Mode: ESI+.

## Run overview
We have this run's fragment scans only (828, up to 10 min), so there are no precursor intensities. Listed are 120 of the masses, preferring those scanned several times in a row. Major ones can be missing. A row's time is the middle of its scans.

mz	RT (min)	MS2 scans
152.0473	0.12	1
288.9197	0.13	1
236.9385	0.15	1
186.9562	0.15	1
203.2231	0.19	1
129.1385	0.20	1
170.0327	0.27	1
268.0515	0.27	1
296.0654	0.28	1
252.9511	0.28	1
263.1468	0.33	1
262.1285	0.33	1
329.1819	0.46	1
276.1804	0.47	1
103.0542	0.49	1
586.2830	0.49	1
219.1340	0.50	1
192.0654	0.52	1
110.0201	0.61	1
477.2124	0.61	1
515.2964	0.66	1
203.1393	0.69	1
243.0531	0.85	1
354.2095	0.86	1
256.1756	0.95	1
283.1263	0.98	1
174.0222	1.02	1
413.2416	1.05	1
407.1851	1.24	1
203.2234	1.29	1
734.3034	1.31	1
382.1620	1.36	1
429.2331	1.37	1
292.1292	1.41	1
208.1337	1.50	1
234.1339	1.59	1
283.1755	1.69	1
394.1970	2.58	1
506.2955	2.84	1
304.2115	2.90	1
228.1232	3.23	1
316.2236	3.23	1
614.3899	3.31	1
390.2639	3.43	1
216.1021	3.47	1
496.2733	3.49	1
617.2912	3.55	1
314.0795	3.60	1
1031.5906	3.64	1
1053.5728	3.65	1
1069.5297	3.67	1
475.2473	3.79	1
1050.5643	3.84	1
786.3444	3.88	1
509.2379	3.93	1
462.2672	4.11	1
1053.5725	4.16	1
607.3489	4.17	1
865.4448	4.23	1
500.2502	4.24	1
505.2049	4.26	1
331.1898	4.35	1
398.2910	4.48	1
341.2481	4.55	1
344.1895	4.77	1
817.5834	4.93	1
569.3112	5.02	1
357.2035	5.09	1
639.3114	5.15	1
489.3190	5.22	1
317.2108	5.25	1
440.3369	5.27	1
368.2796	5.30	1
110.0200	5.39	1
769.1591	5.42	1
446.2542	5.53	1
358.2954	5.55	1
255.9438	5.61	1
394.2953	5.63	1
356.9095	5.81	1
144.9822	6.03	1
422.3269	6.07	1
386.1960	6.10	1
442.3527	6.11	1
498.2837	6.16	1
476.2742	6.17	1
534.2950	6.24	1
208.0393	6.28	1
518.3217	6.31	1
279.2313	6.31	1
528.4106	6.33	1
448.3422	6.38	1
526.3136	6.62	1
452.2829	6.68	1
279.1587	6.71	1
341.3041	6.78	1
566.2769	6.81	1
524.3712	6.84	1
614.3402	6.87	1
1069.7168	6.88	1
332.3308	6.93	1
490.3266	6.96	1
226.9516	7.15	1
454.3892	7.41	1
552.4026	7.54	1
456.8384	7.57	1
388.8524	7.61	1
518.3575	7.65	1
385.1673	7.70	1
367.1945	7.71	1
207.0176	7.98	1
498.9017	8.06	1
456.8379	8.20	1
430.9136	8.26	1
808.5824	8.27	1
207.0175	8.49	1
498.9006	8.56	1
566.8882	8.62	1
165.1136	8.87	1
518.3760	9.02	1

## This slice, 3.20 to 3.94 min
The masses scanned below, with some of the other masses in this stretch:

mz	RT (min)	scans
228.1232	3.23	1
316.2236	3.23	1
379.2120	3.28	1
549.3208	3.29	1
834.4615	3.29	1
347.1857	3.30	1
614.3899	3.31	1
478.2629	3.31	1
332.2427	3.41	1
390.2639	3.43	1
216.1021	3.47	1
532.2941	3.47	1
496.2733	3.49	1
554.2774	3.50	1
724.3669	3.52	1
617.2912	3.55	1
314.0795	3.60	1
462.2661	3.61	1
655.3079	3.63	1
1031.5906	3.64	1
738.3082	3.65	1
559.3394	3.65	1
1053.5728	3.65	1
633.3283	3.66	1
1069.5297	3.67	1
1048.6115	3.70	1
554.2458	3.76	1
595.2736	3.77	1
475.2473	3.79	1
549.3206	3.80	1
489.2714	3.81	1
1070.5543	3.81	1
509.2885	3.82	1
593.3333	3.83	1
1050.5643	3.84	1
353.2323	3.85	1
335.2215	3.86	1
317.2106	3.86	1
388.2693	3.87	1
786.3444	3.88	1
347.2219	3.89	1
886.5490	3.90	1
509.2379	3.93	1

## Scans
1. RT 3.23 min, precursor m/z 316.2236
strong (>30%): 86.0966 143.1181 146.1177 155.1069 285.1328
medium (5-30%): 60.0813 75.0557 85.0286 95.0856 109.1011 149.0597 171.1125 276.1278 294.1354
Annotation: Likely formula C15H29N3O4 ([M+H]+, ion C15H30N3O4+). Estimated probability 0.98.
Fragment ions:
171.1125 C8H15N2O2+
155.1069 C9H15O2+
149.0597 C9H9O2+
146.1177 C7H16NO2+
143.1181 C7H15N2O+
109.1011 C8H13+
95.0856 C7H11+
86.0966 C5H12N+
85.0286 C4H5O2+
75.0557 C2H7N2O+
60.0813 C3H10N+

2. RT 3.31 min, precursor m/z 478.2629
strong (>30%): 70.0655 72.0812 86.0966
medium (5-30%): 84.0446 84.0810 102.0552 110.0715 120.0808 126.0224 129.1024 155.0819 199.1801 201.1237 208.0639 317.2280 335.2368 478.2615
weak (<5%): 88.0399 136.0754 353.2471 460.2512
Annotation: Ion formula probably C26H40NO5S+. Possibly formed in the source. Estimated probability 0.83.
Fragment ions:
478.2615 C26H40NO5S+ precursor
460.2512 C26H38NO4S+
353.2471 C24H33O2+
335.2368 C24H31O+
208.0639 C7H14NO4S+
136.0754 C8H10NO+
126.0224 C2H8NO3S+
120.0808 C8H10N+
102.0552 C4H8NO2+
88.0399 C3H6NO2+
86.0966 C5H12N+
84.0810 C5H10N+
84.0446 C4H6NO+
72.0812 C4H10N+
70.0655 C4H8N+

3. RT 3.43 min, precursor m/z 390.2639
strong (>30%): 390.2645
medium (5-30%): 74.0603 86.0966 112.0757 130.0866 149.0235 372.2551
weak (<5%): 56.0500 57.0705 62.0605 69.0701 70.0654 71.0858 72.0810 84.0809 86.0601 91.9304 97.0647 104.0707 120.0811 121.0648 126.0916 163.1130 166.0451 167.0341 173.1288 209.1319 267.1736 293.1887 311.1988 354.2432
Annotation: Ion formula C23H36NO4+; adduct and structure open. Estimated probability 0.99.
Fragment ions:
390.2645 C23H36NO4+ precursor
372.2551 C23H34NO3+
354.2432 C23H32NO2+
209.1319 C16H17+
167.0341 C8H7O4+
149.0235 C8H5O3+
130.0866 C6H12NO2+
126.0916 C7H12NO+
121.0648 C8H9O+
120.0811 C8H10N+
112.0757 C6H10NO+
104.0707 C4H10NO2+
97.0647 C6H9O+
86.0966 C5H12N+
86.0601 C4H8NO+
84.0809 C5H10N+
74.0603 C3H8NO+
72.0810 C4H10N+
71.0858 C5H11+
70.0654 C4H8N+
69.0701 C5H9+
62.0605 C2H8NO+
57.0705 C4H9+
56.0500 C3H6N+

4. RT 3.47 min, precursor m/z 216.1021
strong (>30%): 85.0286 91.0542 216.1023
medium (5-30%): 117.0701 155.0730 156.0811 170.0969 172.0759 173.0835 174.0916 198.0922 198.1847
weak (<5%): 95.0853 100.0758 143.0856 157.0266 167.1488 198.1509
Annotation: Ion formula C13H14NO2+; adduct and structure open. Estimated probability 0.99.
Fragment ions:
216.1023 C13H14NO2+ precursor
198.0922 C13H12NO+
174.0916 C11H12NO+
173.0835 C11H11NO+•
172.0759 C11H10NO+
170.0969 C12H12N+
156.0811 C11H10N+
143.0856 C11H11+
117.0701 C9H9+
100.0758 C5H10NO+
95.0853 C7H11+
91.0542 C7H7+
85.0286 C4H5O2+

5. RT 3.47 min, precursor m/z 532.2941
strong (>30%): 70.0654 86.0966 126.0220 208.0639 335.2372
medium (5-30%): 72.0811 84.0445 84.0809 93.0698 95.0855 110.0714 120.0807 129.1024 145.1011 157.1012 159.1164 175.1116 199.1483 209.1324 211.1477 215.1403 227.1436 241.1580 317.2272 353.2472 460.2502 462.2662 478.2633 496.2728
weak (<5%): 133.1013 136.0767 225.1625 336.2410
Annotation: Likely formula C26H45NO8S ([M+H]+, ion C26H46NO8S+). Estimated probability 0.92.
Chance of each structure for C26H45NO8S [M+H]+:
CC(CCC(=O)NCCS(=O)(=O)O)C1CCC2(O)C3C(O)CC4CC(O)CC(O)C4(C)C3CCC12C 0.04
CC(CCC(=O)NCCS(=O)(=O)O)C1CCC2C3C(O)C(O)C4CC(O)CCC4(C)C3CC(O)C12C (in silico) 0.03
CC(CCC(=O)NCCS(=O)(=O)O)C1C(O)CC2C3C(O)C(O)C4CC(O)CCC4(C)C3CCC21C (in silico) 0.03
none of these 0.90
Fragment ions:
496.2728 C26H42NO6S+
478.2633 C26H40NO5S+
460.2502 C23H40O7S+•
353.2472 C24H33O2+
335.2372 C24H31O+
317.2272 C24H29+
227.1436 C16H19O+
211.1477 C16H19+
209.1324 C16H17+
208.0639 C7H14NO4S+
199.1483 C15H19+
175.1116 C12H15O+
159.1164 C12H15+
157.1012 C12H13+
145.1011 C11H13+
136.0767 C8H10NO+
133.1013 C10H13+
126.0220 C2H8NO3S+
120.0807 C8H10N+
95.0855 C7H11+
93.0698 C7H9+
86.0966 C5H12N+
84.0809 C5H10N+
84.0445 C4H6NO+
72.0811 C4H10N+
70.0654 C4H8N+

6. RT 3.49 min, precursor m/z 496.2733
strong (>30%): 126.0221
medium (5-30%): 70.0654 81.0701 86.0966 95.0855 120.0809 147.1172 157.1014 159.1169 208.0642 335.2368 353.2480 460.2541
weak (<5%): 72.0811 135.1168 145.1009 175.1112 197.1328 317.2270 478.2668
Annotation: Elutes with scan 5, and the two masses fit one molecule, C26H45NO8S, as [M+H]+ there and [M+H-2H2O]+ here. That would make the ion C26H42NO6S+.
Fragment ions:
353.2480 C24H33O2+
335.2368 C24H31O+
317.2270 C24H29+
208.0642 C7H14NO4S+
197.1328 C15H17+
175.1112 C12H15O+
159.1169 C12H15+
157.1014 C12H13+
147.1172 C11H15+
145.1009 C11H13+
135.1168 C10H15+
126.0221 C2H8NO3S+
120.0809 C8H10N+
95.0855 C7H11+
86.0966 C5H12N+
81.0701 C6H9+
72.0811 C4H10N+
70.0654 C4H8N+

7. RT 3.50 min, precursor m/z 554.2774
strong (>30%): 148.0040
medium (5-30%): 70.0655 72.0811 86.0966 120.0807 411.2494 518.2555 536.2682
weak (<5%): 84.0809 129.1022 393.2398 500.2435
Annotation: Elutes with scan 5, and together they fit one molecule, C26H45NO8S, as [M+H]+ there and [M+Na]+ here. So this ion is probably C26H45NNaO8S+.
Chance of each structure for C26H45NO8S [M+Na]+:
CC(CCC(=O)NCCS(=O)(=O)O)C1CCC2C3C(O)CC4C(O)C(O)CCC4(C)C3CC(O)C12C 0.05
CC(CCC(=O)NCCS(=O)(=O)O)C1CCC2(O)C3C(O)CC4CC(O)CC(O)C4(C)C3CCC12C 0.04
CC(CCC(=O)NCCS(=O)(=O)O)C1CCC2C3C(O)C(O)C4CC(O)CCC4(C)C3CC(O)C12C (in silico) 0.03
none of these 0.88
Fragment ions:
120.0807 C8H10N+
86.0966 C5H12N+
84.0809 C5H10N+
72.0811 C4H10N+
70.0655 C4H8N+

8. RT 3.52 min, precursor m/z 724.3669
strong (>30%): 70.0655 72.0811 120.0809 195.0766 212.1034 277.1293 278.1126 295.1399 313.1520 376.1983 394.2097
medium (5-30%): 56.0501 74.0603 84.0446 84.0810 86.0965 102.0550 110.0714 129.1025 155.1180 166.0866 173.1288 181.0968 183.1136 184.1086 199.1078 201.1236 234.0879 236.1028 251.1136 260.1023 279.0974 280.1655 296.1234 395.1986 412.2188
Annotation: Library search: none. No confident formula. Small ions: 173.1288 C8H17N2O2+, 166.0866 C9H12NO2+, 155.1180 C8H15N2O+, 129.1025 C6H13N2O+, 120.0809 C8H10N+, 110.0714 C5H8N3+, 102.0550 C4H8NO2+, 86.0965 C5H12N+, 84.0810 C5H10N+, 84.0446 C4H6NO+, 74.0603 C3H8NO+, 72.0811 C4H10N+, 70.0655 C4H8N+, 56.0501 C3H6N+.

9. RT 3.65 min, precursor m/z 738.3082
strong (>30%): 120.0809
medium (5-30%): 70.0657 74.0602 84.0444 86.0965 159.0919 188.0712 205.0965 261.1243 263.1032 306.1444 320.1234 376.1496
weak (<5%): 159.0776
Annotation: Ion formula C35H44N7O11+; adduct and structure open. Estimated probability 0.92.
Fragment ions:
306.1444 C15H20N3O4+
263.1032 C13H15N2O4+
261.1243 C14H17N2O3+
205.0965 C11H13N2O2+
188.0712 C11H10NO2+
159.0919 C10H11N2+
159.0776 C6H11N2O3+
120.0809 C8H10N+
86.0965 C5H12N+
84.0444 C4H6NO+
74.0602 C3H8NO+
70.0657 C4H8N+

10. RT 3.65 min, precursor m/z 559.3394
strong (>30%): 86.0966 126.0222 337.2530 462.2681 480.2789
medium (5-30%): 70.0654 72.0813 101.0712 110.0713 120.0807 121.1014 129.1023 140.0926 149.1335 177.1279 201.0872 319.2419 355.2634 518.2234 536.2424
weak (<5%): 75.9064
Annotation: Ion formula probably C28H51N2O7S+. Estimated probability 0.59.
Chance of each structure for C28H47NO7S [M+NH4]+:
CC(CCC(=O)NCCS(=O)(=O)O)C1CCC2C3C(=O)CC4CC(OCCO)CCC4(C)C3CCC12C (in silico) 0.11
none of these 0.89
Fragment ions:
480.2789 C26H42NO5S+
462.2681 C26H40NO4S+
337.2530 C16H37N2O3S+
319.2419 C16H35N2O2S+
201.0872 C8H13N2O4+
177.1279 C12H17O+
149.1335 C11H17+
129.1023 C6H13N2O+
126.0222 C2H8NO3S+
121.1014 C9H13+
120.0807 C8H10N+
101.0712 C4H9N2O+
86.0966 C5H12N+
72.0813 C4H10N+
70.0654 C4H8N+

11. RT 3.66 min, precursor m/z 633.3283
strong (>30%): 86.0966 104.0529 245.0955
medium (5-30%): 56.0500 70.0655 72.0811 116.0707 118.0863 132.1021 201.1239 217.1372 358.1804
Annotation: Likely formula C27H48N6O9S ([M+H]+, ion C27H49N6O9S+). Estimated probability 0.95.
Fragment ions:
358.1804 C16H28N3O4S+
217.1372 C10H21N2OS+
201.1239 C9H17N2O3+
132.1021 C6H14NO2+
118.0863 C5H12NO2+
116.0707 C5H10NO2+
104.0529 C4H10NS+
86.0966 C5H12N+
72.0811 C4H10N+
70.0655 C4H8N+
56.0500 C3H6N+

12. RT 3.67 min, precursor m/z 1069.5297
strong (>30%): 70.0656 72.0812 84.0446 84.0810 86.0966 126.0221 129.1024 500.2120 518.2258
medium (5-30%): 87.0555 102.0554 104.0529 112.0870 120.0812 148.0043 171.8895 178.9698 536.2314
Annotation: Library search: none. No confident formula. Small ions: 129.1024 C6H13N2O+, 120.0812 C8H10N+, 112.0870 C5H10N3+, 102.0554 C4H8NO2+, 87.0555 C3H7N2O+, 86.0966 C5H12N+, 84.0810 C5H10N+, 84.0446 C4H6NO+, 72.0812 C4H10N+, 70.0656 C4H8N+.

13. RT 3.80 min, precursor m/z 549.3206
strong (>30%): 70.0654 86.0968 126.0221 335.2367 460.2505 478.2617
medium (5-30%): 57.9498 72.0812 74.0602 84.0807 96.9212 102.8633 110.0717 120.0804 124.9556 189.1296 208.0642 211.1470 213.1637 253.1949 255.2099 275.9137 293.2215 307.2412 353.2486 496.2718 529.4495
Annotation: Ion formula probably C26H49N2O8S+. Estimated probability 0.72.
Chance of each structure for C26H45NO8S [M+NH4]+:
CC(CCC(=O)NCCS(=O)(=O)O)C1CCC2C3C(O)CC4C(O)C(O)CCC4(C)C3CC(O)C12C 0.07
CC(CCC(=O)NCCS(=O)(=O)O)C1CCC2(O)C3C(O)CC4CC(O)CC(O)C4(C)C3CCC12C 0.05
none of these 0.88
Fragment ions:
496.2718 C26H42NO6S+
478.2617 C26H40NO5S+
460.2505 C26H38NO4S+
353.2486 C24H33O2+
307.2412 C15H35N2O2S+
253.1949 C19H25+
213.1637 C16H21+
208.0642 C7H14NO4S+
126.0221 C2H8NO3S+
120.0804 C8H10N+
86.0968 C5H12N+
84.0807 C5H10N+
74.0602 C3H8NO+
72.0812 C4H10N+
70.0654 C4H8N+

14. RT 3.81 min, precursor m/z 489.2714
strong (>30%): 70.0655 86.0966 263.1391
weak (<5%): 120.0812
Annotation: Ion formula C25H37N4O6+; adduct and structure open. Estimated probability 0.95.
Fragment ions:
263.1391 C14H19N2O3+
120.0812 C8H10N+
86.0966 C5H12N+
70.0655 C4H8N+

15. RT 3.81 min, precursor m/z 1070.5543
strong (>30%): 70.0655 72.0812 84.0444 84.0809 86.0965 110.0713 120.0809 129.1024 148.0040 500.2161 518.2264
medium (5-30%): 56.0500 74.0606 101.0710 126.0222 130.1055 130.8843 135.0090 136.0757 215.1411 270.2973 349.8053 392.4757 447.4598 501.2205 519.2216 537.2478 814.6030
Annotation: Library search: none. No confident formula. Small ions: 136.0757 C8H10NO+, 129.1024 C6H13N2O+, 120.0809 C8H10N+, 110.0713 C5H8N3+, 101.0710 C4H9N2O+, 86.0965 C5H12N+, 84.0809 C5H10N+, 84.0444 C4H6NO+, 74.0606 C3H8NO+, 72.0812 C4H10N+, 70.0655 C4H8N+, 56.0500 C3H6N+.

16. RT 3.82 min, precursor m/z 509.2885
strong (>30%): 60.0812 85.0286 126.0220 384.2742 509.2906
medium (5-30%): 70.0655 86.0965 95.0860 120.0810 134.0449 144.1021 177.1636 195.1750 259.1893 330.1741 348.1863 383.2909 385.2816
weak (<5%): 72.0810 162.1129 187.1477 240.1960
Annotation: Likely formula C23H44N2O8S ([M+H]+, ion C23H45N2O8S+). Estimated probability 0.94. Class: Fatty Acyls.
Chance of each structure for C23H44N2O8S [M+H]+:
C[N+](C)(C)CC(CC(=O)[O-])OC(=O)CCCCCCCCCCCCC(=O)NCCS(=O)(=O)O (in silico) 0.22
none of these 0.78
Fragment ions:
509.2906 C23H45N2O8S+ precursor
384.2742 C21H38NO5+
383.2909 C21H39N2O4+
330.1741 C16H28NO4S+
240.1960 C14H26NO2+
195.1750 C13H23O+
187.1477 C14H19+
177.1636 C13H21+
162.1129 C7H16NO3+
144.1021 C7H14NO2+
134.0449 C4H8NO4+
126.0220 C2H8NO3S+
120.0810 C8H10N+
95.0860 C7H11+
86.0965 C5H12N+
85.0286 C4H5O2+
72.0810 C4H10N+
70.0655 C4H8N+
60.0812 C3H10N+

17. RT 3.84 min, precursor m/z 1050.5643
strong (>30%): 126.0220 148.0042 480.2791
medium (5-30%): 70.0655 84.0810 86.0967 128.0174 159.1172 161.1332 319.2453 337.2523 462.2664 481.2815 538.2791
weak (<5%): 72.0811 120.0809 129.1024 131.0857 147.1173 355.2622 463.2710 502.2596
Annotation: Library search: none. No confident formula. Small ions: 161.1332 C12H17+, 159.1172 C12H15+, 86.0967 C5H12N+, 84.0810 C5H10N+, 70.0655 C4H8N+.

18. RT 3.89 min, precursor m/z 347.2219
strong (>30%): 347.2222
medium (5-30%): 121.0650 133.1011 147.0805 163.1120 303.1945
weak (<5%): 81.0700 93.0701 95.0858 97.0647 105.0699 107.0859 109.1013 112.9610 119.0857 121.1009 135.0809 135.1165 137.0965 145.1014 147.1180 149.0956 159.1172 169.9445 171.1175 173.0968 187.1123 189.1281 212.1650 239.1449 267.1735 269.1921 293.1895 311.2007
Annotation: Likely formula C21H30O4 ([M+H]+, ion C21H31O4+). Estimated probability 0.97.
Fragment ions:
347.2222 C21H31O4+ precursor
311.2007 C21H27O2+
293.1895 C21H25O+
189.1281 C13H17O+
187.1123 C13H15O+
173.0968 C12H13O+
171.1175 C13H15+
163.1120 C11H15O+
159.1172 C12H15+
149.0956 C10H13O+
147.0805 C10H11O+
145.1014 C11H13+
137.0965 C9H13O+
135.1165 C10H15+
135.0809 C9H11O+
133.1011 C10H13+
121.1009 C9H13+
121.0650 C8H9O+
119.0857 C9H11+
109.1013 C8H13+
107.0859 C8H11+
105.0699 C8H9+
97.0647 C6H9O+
95.0858 C7H11+
93.0701 C7H9+
81.0700 C6H9+

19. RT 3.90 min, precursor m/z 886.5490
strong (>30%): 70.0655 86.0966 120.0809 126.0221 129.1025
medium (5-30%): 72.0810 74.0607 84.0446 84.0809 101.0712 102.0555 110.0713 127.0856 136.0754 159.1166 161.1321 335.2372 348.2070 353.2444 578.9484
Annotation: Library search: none. No confident formula. Small ions: 161.1321 C12H17+, 159.1166 C12H15+, 136.0754 C8H10NO+, 129.1025 C6H13N2O+, 120.0809 C8H10N+, 110.0713 C5H8N3+, 102.0555 C4H8NO2+, 101.0712 C4H9N2O+, 86.0966 C5H12N+, 84.0809 C5H10N+, 84.0446 C4H6NO+, 74.0607 C3H8NO+, 72.0810 C4H10N+, 70.0655 C4H8N+.

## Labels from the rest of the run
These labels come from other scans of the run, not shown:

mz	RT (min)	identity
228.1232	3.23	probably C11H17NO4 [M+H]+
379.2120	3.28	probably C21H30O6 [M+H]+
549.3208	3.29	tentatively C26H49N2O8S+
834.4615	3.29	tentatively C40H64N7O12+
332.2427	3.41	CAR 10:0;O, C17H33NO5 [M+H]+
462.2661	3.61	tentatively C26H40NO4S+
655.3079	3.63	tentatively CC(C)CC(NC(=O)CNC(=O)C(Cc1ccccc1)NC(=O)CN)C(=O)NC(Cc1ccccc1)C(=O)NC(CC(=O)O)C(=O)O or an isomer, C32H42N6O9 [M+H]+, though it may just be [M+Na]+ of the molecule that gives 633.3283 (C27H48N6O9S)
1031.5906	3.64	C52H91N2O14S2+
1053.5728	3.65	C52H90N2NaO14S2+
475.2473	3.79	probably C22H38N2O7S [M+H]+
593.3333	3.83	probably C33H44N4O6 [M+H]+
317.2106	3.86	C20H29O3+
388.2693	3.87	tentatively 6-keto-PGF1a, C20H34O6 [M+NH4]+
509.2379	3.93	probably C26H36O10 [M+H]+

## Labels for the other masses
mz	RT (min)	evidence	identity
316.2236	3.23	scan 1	probably C15H29N3O4 [M+H]+
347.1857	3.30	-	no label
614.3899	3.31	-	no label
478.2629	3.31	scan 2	tentatively C26H40NO5S+
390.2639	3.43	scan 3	C23H36NO4+
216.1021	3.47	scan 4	C13H14NO2+
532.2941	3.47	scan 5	probably C26H45NO8S [M+H]+
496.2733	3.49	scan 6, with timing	probably [M+H-2H2O]+ of the molecule that gives 532.2941 (C26H45NO8S)
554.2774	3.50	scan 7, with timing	probably [M+Na]+ of the molecule that gives 532.2941 (C26H45NO8S)
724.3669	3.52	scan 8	no label
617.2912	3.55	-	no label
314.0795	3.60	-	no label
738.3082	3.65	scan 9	C35H44N7O11+
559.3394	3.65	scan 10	tentatively C28H51N2O7S+
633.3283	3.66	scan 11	probably C27H48N6O9S [M+H]+
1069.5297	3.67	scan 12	no label
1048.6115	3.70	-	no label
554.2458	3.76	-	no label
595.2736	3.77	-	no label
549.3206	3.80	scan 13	tentatively C26H49N2O8S+
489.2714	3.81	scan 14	C25H37N4O6+
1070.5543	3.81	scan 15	no label
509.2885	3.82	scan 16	probably C23H44N2O8S [M+H]+
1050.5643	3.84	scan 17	no label
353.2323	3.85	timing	probably [M+H-H2O]+ of the molecule that gives 388.2693 (tentatively 6-keto-PGF1a)
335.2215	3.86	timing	probably [M+H-2H2O]+ of the molecule that gives 388.2693 (tentatively 6-keto-PGF1a)
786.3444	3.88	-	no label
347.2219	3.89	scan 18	probably C21H30O4 [M+H]+
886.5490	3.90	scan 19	no label

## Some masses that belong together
- At 3.47 min, 3 masses probably come from one molecule, C26H45NO8S: 532.2941 [M+H]+, 554.2774 [M+Na]+ and 496.2733 [M+H-2H2O]+.
- At 3.87 min, 3 masses probably come from one molecule, tentatively 6-keto-PGF1a (C20H34O6): 388.2693 [M+NH4]+, 353.2323 [M+H-H2O]+ and 335.2215 [M+H-2H2O]+.